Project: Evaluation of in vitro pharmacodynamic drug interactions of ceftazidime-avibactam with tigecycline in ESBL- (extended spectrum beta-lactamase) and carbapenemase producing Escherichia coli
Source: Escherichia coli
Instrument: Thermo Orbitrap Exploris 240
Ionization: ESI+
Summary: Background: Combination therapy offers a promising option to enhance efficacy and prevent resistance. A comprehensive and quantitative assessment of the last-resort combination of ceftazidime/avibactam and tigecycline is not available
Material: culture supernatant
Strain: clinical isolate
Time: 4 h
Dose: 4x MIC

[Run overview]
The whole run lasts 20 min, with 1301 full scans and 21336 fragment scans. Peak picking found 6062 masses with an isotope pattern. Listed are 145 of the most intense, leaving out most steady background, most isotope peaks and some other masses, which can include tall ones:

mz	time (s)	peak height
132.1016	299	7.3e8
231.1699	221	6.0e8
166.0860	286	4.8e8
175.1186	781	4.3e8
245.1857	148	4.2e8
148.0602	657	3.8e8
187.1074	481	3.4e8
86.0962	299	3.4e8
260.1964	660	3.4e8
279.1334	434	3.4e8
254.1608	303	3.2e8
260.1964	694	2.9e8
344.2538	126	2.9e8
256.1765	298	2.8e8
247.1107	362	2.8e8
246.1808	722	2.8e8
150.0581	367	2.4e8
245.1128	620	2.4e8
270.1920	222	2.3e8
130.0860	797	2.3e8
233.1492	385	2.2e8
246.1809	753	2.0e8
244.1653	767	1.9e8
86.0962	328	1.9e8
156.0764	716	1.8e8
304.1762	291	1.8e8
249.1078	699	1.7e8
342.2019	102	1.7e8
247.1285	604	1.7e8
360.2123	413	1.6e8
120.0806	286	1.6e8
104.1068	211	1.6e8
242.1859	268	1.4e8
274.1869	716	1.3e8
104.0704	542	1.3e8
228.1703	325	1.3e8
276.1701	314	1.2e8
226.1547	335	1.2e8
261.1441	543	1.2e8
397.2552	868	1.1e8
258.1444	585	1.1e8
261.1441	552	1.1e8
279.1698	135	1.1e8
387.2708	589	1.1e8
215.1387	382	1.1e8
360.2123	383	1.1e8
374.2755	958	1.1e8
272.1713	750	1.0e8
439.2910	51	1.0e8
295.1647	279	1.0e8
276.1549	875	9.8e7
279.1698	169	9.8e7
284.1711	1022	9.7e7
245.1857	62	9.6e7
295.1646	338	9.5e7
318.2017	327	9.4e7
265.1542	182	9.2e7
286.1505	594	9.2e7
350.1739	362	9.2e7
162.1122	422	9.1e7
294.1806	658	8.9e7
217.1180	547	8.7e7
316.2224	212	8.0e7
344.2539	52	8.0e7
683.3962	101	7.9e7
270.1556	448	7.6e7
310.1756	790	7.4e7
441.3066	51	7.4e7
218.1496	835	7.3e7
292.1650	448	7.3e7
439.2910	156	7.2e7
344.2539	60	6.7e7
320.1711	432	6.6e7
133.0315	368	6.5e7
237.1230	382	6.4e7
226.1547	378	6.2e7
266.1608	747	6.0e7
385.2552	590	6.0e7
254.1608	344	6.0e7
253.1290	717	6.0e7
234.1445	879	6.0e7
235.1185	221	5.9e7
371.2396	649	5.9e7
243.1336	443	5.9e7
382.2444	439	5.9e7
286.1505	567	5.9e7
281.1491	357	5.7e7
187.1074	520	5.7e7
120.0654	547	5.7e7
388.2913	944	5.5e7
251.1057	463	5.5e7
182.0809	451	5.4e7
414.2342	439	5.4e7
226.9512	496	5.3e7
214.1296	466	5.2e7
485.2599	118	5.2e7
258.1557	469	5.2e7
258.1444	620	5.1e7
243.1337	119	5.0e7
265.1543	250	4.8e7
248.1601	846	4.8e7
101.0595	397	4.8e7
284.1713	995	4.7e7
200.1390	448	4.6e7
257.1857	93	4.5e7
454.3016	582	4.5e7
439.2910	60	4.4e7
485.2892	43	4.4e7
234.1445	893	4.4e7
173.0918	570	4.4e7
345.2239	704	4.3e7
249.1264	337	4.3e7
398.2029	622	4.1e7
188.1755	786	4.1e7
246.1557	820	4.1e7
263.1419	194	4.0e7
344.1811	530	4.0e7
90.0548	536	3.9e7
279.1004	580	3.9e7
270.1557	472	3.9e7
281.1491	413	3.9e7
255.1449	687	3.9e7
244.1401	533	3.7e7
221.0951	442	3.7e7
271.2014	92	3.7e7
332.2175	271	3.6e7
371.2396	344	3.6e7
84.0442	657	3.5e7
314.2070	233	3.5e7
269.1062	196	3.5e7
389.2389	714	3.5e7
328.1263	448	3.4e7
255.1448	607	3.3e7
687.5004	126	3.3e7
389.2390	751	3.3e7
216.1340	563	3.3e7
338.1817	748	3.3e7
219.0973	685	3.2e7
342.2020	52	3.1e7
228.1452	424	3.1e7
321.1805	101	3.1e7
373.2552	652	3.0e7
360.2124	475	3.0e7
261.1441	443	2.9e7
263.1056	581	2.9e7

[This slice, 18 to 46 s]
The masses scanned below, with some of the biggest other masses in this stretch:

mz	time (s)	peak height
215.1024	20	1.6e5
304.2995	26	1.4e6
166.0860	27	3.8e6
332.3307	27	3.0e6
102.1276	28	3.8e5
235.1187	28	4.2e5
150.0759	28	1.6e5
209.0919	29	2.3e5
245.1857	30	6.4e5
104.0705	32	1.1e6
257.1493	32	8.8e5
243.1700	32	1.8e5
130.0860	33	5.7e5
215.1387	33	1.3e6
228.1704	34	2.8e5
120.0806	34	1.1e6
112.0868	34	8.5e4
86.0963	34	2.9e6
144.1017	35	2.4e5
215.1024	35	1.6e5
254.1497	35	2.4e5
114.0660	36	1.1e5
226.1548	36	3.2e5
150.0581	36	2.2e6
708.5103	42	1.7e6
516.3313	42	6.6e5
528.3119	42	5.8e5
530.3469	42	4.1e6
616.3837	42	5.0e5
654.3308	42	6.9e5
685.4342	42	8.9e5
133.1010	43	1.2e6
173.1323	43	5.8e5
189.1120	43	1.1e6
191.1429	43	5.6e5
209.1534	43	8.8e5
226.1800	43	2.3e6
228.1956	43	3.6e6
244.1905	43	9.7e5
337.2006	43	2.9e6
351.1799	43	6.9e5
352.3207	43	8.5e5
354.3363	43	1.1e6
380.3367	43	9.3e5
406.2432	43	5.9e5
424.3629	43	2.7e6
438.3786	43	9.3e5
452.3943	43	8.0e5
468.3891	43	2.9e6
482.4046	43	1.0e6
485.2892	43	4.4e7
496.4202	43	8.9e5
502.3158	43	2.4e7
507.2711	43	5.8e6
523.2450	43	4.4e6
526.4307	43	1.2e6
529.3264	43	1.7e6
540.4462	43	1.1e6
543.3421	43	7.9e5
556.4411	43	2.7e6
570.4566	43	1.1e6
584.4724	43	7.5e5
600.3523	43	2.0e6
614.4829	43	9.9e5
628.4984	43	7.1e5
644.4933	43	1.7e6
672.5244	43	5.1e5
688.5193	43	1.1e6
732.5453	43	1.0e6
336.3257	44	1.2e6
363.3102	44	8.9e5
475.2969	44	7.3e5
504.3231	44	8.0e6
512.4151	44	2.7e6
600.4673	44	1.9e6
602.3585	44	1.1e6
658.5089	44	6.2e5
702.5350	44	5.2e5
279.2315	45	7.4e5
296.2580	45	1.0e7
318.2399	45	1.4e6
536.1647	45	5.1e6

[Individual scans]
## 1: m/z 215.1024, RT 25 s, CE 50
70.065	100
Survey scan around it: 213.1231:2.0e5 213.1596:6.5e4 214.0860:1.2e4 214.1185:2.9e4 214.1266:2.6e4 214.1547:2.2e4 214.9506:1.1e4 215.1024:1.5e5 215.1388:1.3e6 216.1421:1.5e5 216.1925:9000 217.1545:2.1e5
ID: The ion is C9H15N2O4+. Estimated probability 0.96. Class: Carboxylic acids and derivatives.

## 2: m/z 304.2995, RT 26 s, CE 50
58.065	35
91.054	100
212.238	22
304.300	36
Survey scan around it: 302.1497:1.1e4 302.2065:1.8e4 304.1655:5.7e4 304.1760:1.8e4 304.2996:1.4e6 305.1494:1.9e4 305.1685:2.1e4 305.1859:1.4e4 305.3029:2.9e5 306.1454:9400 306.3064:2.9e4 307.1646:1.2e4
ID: Fragments: 212.238 C14H30N+, 91.054 C7H7+, 58.065 C3H8N+. Benzododecinium, CCCCCCCCCCCC[N+](C)(C)Cc1ccccc1 or a close isomer (C21H38N, [M]+). Estimated probability 0.97. Class: Benzene and substituted derivatives.

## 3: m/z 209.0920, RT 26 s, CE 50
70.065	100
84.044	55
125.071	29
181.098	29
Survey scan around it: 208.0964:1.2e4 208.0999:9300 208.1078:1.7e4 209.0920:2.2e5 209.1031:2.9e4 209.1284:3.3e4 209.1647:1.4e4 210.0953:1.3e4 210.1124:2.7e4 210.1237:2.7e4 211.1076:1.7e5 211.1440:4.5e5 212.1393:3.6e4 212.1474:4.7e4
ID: Fragment formulas: 84.044 C4H6NO+, 70.065 C4H8N+. The ion is C10H13N2O3+. Estimated probability 1.00. Class: Carboxylic acids and derivatives.
Chance of each structure:
- 1,7-diazatricyclo[7.3.0.03,7]dodecane-2,6,8-trione, O=C1C2CCC(=O)N2C(=O)C2CCCN12 as [M+H]+ (21%)
- Cyclo(Pro-Glu), O=C(O)CCC1NC(=O)C2CCCN2C1=O as [M+H-H2O]+ (10%)
- PyroGlu-Pro, O=C1CCC(C(=O)N2CCCC2C(=O)O)N1 as [M+H-H2O]+ (6%)
- other (63%)

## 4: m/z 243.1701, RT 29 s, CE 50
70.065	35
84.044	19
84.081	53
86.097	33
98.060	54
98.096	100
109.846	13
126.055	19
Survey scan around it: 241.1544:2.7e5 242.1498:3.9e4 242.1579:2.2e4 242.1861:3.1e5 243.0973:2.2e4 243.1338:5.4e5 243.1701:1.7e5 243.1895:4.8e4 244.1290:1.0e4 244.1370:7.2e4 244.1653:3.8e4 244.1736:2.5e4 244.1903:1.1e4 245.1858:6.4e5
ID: Assigned product ions: 98.096 C6H12N+, 98.060 C5H8NO+, 84.081 C5H10N+. The ion is C12H23N2O3+. Estimated probability 0.96.

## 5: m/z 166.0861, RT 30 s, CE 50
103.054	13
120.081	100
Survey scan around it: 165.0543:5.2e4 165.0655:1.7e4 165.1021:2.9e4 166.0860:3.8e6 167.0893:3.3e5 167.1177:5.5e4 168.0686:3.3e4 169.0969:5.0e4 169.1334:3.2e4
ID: Losses: CH2O2 (formic acid (or H2O + CO)) to 120.081. Diagnostic: 120.081 phenylalanine immonium. Putatively Phenylalanine (C9H11NO2, [M+H]+): NC(Cc1ccccc1)C(=O)O

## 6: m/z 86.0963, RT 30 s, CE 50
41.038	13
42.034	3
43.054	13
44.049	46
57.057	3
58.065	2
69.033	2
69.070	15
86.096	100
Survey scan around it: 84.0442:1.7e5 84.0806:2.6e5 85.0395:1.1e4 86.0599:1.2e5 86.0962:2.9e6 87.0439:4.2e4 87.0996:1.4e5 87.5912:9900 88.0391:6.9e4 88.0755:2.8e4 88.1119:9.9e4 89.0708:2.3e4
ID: Assigned ions: 69.070 C5H9+, 58.065 C3H8N+, 44.049 C2H6N+, 43.054 C3H7+, 42.034 C2H4N+, 41.038 C3H5+. The ion is C5H12N+. May be an in-source fragment. Estimated probability 1.00.

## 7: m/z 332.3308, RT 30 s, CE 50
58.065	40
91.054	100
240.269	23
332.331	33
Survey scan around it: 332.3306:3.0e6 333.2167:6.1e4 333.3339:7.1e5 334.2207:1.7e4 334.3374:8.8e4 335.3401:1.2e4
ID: Fragment formulas: 240.269 C16H34N+, 91.054 C7H7+, 58.065 C3H8N+. Benzyl-dimethyl-tetradecylammonium, CCCCCCCCCCCCCC[N+](C)(C)Cc1ccccc1 or a close isomer (C23H42N, [M]+). Estimated probability 0.97. Class: Benzene and substituted derivatives.

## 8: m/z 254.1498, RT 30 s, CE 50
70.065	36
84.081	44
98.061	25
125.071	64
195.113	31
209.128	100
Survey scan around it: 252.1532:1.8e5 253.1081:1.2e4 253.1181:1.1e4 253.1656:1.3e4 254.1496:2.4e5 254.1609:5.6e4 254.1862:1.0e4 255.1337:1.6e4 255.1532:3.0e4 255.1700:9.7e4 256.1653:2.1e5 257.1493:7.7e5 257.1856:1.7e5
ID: Assigned ions: 209.128 C11H17N2O2+, 195.113 C10H15N2O2+, 125.071 C6H9N2O+, 98.061 C5H8NO+, 84.081 C5H10N+, 70.065 C4H8N+. The ion is C12H20N3O3+. Estimated probability 0.92. Class: Carboxylic acids and derivatives.

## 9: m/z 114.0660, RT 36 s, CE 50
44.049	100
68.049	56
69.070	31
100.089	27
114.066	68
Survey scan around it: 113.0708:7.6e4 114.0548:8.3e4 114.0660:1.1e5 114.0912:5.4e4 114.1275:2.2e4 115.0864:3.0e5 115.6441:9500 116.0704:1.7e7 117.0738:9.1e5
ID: Ion C4H8N3O+, likely [M+H]+ of C4H7N3O; structure open. The spectrum may be mixed.

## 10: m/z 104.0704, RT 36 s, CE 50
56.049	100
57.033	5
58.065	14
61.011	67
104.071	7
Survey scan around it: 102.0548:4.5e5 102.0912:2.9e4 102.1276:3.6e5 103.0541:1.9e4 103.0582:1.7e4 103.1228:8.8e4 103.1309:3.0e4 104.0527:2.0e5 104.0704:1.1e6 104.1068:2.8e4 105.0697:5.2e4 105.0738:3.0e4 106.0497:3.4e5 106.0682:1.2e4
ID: Mass differences fit CH2O2 to 58.065. Fragment formulas: 58.065 C3H8N+, 57.033 C3H5O+, 56.049 C3H6N+. Ion C4H10NO2+, likely [M+H]+ of C4H9NO2; structure open. Estimated probability 0.86.
Chance of each structure for C4H9NO2 [M+H]+:
- (3-aminooxetan-3-yl)methanol, NC1(CO)COC1 (11%)
- other (89%)

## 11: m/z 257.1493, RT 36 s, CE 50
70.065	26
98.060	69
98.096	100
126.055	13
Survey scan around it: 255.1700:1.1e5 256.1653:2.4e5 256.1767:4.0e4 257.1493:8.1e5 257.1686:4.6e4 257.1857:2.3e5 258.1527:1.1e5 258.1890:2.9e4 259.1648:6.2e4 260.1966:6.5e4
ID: Peaks explained: 126.055 C6H8NO2+, 98.096 C6H12N+, 98.060 C5H8NO+, 70.065 C4H8N+. Ion C12H21N2O4+, likely [M+H]+ of C12H20N2O4; structure open. Estimated probability 0.89. Class: Carboxylic acids and derivatives.

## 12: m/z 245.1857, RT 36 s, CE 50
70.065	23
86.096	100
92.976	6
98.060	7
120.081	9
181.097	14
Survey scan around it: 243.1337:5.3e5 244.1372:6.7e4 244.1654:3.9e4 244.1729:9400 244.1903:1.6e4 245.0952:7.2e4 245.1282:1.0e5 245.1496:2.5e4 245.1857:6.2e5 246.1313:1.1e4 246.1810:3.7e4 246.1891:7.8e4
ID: Fragment formulas: 120.081 C8H10N+, 98.060 C5H8NO+, 86.096 C5H12N+, 70.065 C4H8N+. Tentatively H-Leu-Ile-OH, CCC(C)C(NC(=O)C(N)CC(C)C)C(=O)O or a related isomer (C12H24N2O3, [M+H]+). Estimated probability 0.56. Class: Carboxylic acids and derivatives.

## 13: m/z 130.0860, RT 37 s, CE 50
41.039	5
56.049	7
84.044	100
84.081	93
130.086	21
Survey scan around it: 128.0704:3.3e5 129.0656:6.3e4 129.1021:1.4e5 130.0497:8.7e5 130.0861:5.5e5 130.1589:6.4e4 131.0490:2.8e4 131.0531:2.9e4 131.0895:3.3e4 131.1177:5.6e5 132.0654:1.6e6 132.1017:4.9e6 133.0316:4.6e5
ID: Mass differences fit CH2O2 to 84.081, C2H6O to 84.044. Fragment formulas: 84.081 C5H10N+, 84.044 C4H6NO+. Tentatively Pipecolic acid, O=C(O)C1CCCCN1 (C6H11NO2, [M+H]+). Estimated probability 0.70. Class: Carboxylic acids and derivatives. The spectrum may be mixed.
Chance of each structure for C6H11NO2 [M+H]+:
- Pipecolic acid, O=C(O)C1CCCCN1 (70%)
- other (30%)

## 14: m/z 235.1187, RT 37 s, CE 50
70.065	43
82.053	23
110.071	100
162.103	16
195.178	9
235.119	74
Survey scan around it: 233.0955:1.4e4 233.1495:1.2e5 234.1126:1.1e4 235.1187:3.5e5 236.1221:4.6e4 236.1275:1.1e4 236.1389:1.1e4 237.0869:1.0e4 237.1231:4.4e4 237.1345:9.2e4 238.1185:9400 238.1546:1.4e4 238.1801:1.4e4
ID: Assigned product ions: 162.103 C9H12N3+, 110.071 C5H8N3+, 70.065 C4H8N+. Likely Cyclo(his-pro), O=C1C(Cc2cnc[nH]2)N=C(O)C2CCCN12 (C11H14N4O2, [M+H]+). Estimated probability 0.85. Class: Carboxylic acids and derivatives.
Chance of each structure for C11H14N4O2 [M+H]+:
- Cyclo(his-pro), O=C1C(Cc2cnc[nH]2)N=C(O)C2CCCN12 (85%)
- other (15%)

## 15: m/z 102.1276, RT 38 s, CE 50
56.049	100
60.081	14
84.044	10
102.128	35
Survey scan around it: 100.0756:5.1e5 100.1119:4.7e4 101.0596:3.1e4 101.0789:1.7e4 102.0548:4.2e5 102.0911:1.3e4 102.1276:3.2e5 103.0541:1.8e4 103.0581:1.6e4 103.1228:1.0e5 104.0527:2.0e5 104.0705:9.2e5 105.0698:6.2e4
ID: Ion C6H16N+, likely [M+H]+ of C6H15N; structure open. The spectrum may be mixed.

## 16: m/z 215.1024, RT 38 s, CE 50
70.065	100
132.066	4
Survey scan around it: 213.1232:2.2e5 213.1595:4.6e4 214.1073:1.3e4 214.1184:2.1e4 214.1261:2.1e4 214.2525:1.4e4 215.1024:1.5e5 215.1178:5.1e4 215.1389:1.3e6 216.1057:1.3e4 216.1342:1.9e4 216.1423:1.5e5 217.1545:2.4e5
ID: Assigned product ions: 132.066 C5H10NO3+, 70.065 C4H8N+. Ion C9H15N2O4+, likely [M+H]+ of C9H14N2O4; structure open. Estimated probability 0.88. The spectrum may be mixed.

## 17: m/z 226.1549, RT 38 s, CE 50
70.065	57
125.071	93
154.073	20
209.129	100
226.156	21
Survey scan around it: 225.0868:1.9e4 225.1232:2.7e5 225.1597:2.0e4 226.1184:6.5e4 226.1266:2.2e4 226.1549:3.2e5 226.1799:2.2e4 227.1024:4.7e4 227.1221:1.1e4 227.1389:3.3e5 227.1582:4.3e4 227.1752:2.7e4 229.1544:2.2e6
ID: Mass differences fit NH3 to 209.129. Fragment formulas: 125.071 C6H9N2O+, 70.065 C4H8N+. Ion C11H20N3O2+, likely [M+H]+ of C11H19N3O2; structure open. Estimated probability 0.81. Class: Carboxylic acids and derivatives.

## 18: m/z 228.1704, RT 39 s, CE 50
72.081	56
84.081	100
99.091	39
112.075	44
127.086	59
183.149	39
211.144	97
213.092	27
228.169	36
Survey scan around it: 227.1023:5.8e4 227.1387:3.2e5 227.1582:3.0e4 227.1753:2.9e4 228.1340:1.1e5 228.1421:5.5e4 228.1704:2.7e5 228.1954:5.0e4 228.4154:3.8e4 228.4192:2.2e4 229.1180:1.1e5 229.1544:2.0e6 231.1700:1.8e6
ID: Assigned ions: 211.144 C11H19N2O2+, 127.086 C6H11N2O+, 84.081 C5H10N+. The ion is C11H22N3O2+. Estimated probability 0.97.

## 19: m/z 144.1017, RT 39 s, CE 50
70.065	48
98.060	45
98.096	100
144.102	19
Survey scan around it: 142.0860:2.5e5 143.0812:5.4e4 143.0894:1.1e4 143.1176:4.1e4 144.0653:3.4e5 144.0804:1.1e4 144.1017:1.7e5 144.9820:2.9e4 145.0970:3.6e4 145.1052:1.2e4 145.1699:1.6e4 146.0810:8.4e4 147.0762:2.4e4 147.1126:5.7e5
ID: Peaks explained: 98.096 C6H12N+, 98.060 C5H8NO+, 70.065 C4H8N+. The ion is C7H14NO2+. Estimated probability 1.00.

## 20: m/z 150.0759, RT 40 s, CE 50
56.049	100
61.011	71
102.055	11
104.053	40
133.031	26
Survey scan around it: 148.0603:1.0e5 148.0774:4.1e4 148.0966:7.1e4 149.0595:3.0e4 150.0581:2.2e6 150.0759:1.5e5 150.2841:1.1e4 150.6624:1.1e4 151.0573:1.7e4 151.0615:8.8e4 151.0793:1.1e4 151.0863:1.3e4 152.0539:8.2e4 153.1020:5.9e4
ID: Ion C5H12NO4+, likely [M+H]+ of C5H11NO4; structure open. Much of the strong signal is not assigned to this ion. The spectrum may be mixed.

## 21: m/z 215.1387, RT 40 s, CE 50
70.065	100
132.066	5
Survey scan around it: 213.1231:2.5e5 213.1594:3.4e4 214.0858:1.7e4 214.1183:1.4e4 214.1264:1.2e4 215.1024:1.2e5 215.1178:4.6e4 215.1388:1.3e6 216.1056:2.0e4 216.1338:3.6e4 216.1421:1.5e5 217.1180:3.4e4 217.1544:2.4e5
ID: Peaks explained: 132.066 C5H10NO3+, 70.065 C4H8N+. Likely H-Pro-Val-OH, CC(C)C(NC(=O)C1CCCN1)C(=O)O or a close isomer (C10H18N2O3, [M+H]+). Estimated probability 0.78. Class: Carboxylic acids and derivatives.

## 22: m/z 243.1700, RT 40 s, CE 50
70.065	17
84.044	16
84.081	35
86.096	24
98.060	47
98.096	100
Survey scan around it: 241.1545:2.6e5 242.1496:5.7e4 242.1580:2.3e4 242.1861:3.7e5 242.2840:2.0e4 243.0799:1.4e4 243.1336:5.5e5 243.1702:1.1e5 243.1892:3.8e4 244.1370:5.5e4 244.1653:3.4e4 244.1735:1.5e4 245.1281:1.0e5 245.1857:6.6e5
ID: Fragment formulas: 98.096 C6H12N+, 98.060 C5H8NO+, 86.096 C5H12N+, 84.081 C5H10N+, 84.044 C4H6NO+, 70.065 C4H8N+. The ion is C12H23N2O3+. Estimated probability 0.96.

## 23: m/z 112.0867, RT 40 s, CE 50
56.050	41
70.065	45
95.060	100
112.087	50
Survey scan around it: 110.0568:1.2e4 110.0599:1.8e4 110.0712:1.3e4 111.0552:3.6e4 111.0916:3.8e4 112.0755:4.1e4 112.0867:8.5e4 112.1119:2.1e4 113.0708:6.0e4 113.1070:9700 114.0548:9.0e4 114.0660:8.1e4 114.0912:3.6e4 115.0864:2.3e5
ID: Mass differences fit NH3 to 95.060. Ion C5H10N3+, likely [M+H]+ of C5H9N3; structure open. Estimated probability 0.85.
Chance of each structure for C5H9N3 [M+H]+:
- Betazole, NCCc1ccn[nH]1 (14%)
- other (86%)

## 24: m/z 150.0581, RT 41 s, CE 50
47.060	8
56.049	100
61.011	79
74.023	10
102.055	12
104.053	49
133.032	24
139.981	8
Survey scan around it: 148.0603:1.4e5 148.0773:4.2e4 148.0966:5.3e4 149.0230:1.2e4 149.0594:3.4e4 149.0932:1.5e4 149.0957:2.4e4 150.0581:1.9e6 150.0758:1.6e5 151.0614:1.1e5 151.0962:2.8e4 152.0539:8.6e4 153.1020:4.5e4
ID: The precursor loses CH2O2 (formic acid (or H2O + CO)) to 104.053. [M+H]+, C5H11NO2S, CSCCC(N)C(=O)O, Methionine [level 2]

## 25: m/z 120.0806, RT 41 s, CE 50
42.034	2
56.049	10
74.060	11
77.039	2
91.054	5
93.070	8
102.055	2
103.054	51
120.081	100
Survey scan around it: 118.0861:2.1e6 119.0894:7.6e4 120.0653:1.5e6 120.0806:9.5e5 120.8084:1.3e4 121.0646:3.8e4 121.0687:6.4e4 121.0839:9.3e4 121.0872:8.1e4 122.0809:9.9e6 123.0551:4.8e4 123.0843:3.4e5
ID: The ion is C8H10N+. May be an in-source fragment. Estimated probability 1.00.

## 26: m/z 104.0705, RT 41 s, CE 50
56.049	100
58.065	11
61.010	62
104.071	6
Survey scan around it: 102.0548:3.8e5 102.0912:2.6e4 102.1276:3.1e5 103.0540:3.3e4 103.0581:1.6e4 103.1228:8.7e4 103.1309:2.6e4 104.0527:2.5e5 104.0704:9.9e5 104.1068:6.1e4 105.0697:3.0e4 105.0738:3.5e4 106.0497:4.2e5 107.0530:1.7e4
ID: Mass differences fit CH2O2 to 58.065. Fragment formulas: 58.065 C3H8N+, 56.049 C3H6N+. Ion C4H10NO2+, likely [M+H]+ of C4H9NO2; structure open. Estimated probability 0.86.
Chance of each structure for C4H9NO2 [M+H]+:
- (3-aminooxetan-3-yl)methanol, NC1(CO)COC1 (11%)
- other (89%)

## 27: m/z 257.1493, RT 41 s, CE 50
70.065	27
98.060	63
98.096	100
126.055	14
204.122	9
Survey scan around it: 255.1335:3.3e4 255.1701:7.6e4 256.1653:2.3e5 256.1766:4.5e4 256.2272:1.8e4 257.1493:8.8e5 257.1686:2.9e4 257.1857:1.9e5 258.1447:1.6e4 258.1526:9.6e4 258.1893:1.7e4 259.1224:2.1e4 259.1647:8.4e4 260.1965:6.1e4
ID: Peaks explained: 98.096 C6H12N+, 98.060 C5H8NO+. Ion C12H21N2O4+, likely [M+H]+ of C12H20N2O4; structure open. Estimated probability 0.89. Class: Carboxylic acids and derivatives.

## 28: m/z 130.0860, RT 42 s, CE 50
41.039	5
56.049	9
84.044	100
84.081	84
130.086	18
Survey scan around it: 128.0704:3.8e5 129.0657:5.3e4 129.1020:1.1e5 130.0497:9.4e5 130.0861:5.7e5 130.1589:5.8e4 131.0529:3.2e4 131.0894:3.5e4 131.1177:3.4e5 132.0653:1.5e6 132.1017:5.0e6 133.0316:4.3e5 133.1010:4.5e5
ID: The ion is C6H12NO2+. May be an in-source fragment. Estimated probability 1.00.

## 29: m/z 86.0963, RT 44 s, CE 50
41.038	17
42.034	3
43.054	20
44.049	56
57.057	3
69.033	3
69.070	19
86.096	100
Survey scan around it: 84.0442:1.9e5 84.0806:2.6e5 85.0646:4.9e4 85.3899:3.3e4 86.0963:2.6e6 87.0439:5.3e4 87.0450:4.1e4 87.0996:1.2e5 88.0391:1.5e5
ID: Assigned ions: 69.070 C5H9+, 44.049 C2H6N+, 43.054 C3H7+, 41.038 C3H5+. The ion is C5H12N+. Estimated probability 1.00.

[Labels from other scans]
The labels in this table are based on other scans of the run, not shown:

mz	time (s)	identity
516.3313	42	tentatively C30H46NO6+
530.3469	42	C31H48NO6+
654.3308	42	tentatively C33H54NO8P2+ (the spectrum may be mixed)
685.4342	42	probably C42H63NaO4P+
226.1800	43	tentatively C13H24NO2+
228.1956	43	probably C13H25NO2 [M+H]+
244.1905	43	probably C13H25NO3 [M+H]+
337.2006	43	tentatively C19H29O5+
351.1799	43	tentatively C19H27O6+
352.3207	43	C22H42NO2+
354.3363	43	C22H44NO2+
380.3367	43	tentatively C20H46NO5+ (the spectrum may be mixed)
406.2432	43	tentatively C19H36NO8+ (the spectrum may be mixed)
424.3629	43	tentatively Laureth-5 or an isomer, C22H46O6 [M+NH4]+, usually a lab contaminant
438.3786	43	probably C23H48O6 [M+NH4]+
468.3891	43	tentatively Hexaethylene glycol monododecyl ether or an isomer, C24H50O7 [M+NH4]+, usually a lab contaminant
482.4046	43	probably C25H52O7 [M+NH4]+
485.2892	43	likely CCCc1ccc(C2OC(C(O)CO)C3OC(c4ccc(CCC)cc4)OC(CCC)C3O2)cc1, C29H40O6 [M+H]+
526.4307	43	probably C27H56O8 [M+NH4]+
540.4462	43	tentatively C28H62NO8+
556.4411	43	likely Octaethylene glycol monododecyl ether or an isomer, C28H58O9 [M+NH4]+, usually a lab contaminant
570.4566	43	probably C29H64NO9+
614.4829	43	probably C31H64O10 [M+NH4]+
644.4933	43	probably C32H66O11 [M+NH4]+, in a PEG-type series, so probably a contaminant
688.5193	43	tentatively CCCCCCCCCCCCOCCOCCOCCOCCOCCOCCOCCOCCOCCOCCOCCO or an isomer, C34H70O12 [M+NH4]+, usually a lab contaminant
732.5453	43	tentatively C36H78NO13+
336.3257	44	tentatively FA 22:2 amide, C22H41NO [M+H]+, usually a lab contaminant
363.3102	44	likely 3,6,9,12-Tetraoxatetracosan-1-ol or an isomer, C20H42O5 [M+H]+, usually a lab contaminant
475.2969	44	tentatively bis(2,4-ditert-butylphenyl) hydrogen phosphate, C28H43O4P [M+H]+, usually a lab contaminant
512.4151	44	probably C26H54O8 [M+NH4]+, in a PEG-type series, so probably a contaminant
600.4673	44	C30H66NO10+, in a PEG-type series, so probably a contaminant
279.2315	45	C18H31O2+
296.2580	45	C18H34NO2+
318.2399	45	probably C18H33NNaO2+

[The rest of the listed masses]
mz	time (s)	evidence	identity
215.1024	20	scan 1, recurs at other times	C9H15N2O4+ (perhaps background, or a peak's tail)
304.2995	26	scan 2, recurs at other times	Benzododecinium or an isomer, C21H38N [M]+, usually a lab contaminant (perhaps background, or a peak's tail)
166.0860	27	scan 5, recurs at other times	putatively Phenylalanine, C9H11NO2 [M+H]+ (perhaps background, or a peak's tail)
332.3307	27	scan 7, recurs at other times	Benzyl-dimethyl-tetradecylammonium or an isomer, C23H42N [M]+, usually a lab contaminant (perhaps background, or a peak's tail)
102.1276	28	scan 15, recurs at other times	probably C6H15N [M+H]+ (the spectrum may be mixed) (perhaps background, or a peak's tail)
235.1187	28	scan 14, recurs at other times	likely Cyclo(his-pro), C11H14N4O2 [M+H]+ (perhaps background, or a peak's tail)
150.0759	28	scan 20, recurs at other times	probably C5H11NO4 [M+H]+ (the spectrum may be mixed) (perhaps background, or a peak's tail)
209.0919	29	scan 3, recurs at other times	C10H13N2O3+ (perhaps background, or a peak's tail)
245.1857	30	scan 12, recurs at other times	tentatively H-Leu-Ile-OH or an isomer, C12H24N2O3 [M+H]+ (perhaps background, or a peak's tail)
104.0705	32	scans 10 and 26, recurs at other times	probably C4H9NO2 [M+H]+ (perhaps background, or a peak's tail)
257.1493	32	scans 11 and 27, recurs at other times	probably C12H20N2O4 [M+H]+ (perhaps background, or a peak's tail)
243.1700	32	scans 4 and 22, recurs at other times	C12H23N2O3+ (perhaps background, or a peak's tail)
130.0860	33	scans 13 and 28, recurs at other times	tentatively Pipecolic acid, C6H11NO2 [M+H]+ (the spectrum may be mixed) (perhaps background, or a peak's tail)
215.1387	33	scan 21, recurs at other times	likely H-Pro-Val-OH or an isomer, C10H18N2O3 [M+H]+ (perhaps background, or a peak's tail)
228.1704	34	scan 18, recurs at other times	C11H22N3O2+ (perhaps background, or a peak's tail)
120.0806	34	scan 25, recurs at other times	C8H10N+ (perhaps background, or a peak's tail)
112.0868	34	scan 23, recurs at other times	probably C5H9N3 [M+H]+ (perhaps background, or a peak's tail)
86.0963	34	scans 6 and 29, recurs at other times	C5H12N+ (perhaps background, or a peak's tail)
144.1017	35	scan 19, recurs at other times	C7H14NO2+ (perhaps background, or a peak's tail)
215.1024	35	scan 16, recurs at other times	probably C9H14N2O4 [M+H]+ (the spectrum may be mixed) (perhaps background, or a peak's tail)
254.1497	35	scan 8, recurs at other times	C12H20N3O3+ (perhaps background, or a peak's tail)
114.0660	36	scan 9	probably C4H7N3O [M+H]+ (the spectrum may be mixed)
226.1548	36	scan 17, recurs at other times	probably C11H19N3O2 [M+H]+ (perhaps background, or a peak's tail)
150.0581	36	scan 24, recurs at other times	putatively Methionine, C5H11NO2S [M+H]+ (perhaps background, or a peak's tail)
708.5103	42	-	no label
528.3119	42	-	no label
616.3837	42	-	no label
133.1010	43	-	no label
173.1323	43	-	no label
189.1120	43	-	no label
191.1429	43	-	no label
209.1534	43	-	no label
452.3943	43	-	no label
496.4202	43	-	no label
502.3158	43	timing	probably [M+NH4]+ of the molecule that gives 485.2892 (C29H40O6)
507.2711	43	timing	probably [M+Na]+ of the molecule that gives 485.2892 (C29H40O6)
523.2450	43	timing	probably [M+K]+ of the molecule that gives 485.2892 (C29H40O6)
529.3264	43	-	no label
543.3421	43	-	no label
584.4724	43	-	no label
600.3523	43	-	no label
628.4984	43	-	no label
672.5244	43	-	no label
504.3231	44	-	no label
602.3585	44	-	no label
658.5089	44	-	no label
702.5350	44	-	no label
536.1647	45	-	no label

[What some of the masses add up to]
- At 43 s, 4 masses probably come from one molecule, likely CCCc1ccc(C2OC(C(O)CO)C3OC(c4ccc(CCC)cc4)OC(CCC)C3O2)cc1 (C29H40O6): 485.2892 [M+H]+, 507.2711 [M+Na]+, 502.3158 [M+NH4]+ and 523.2450 [M+K]+.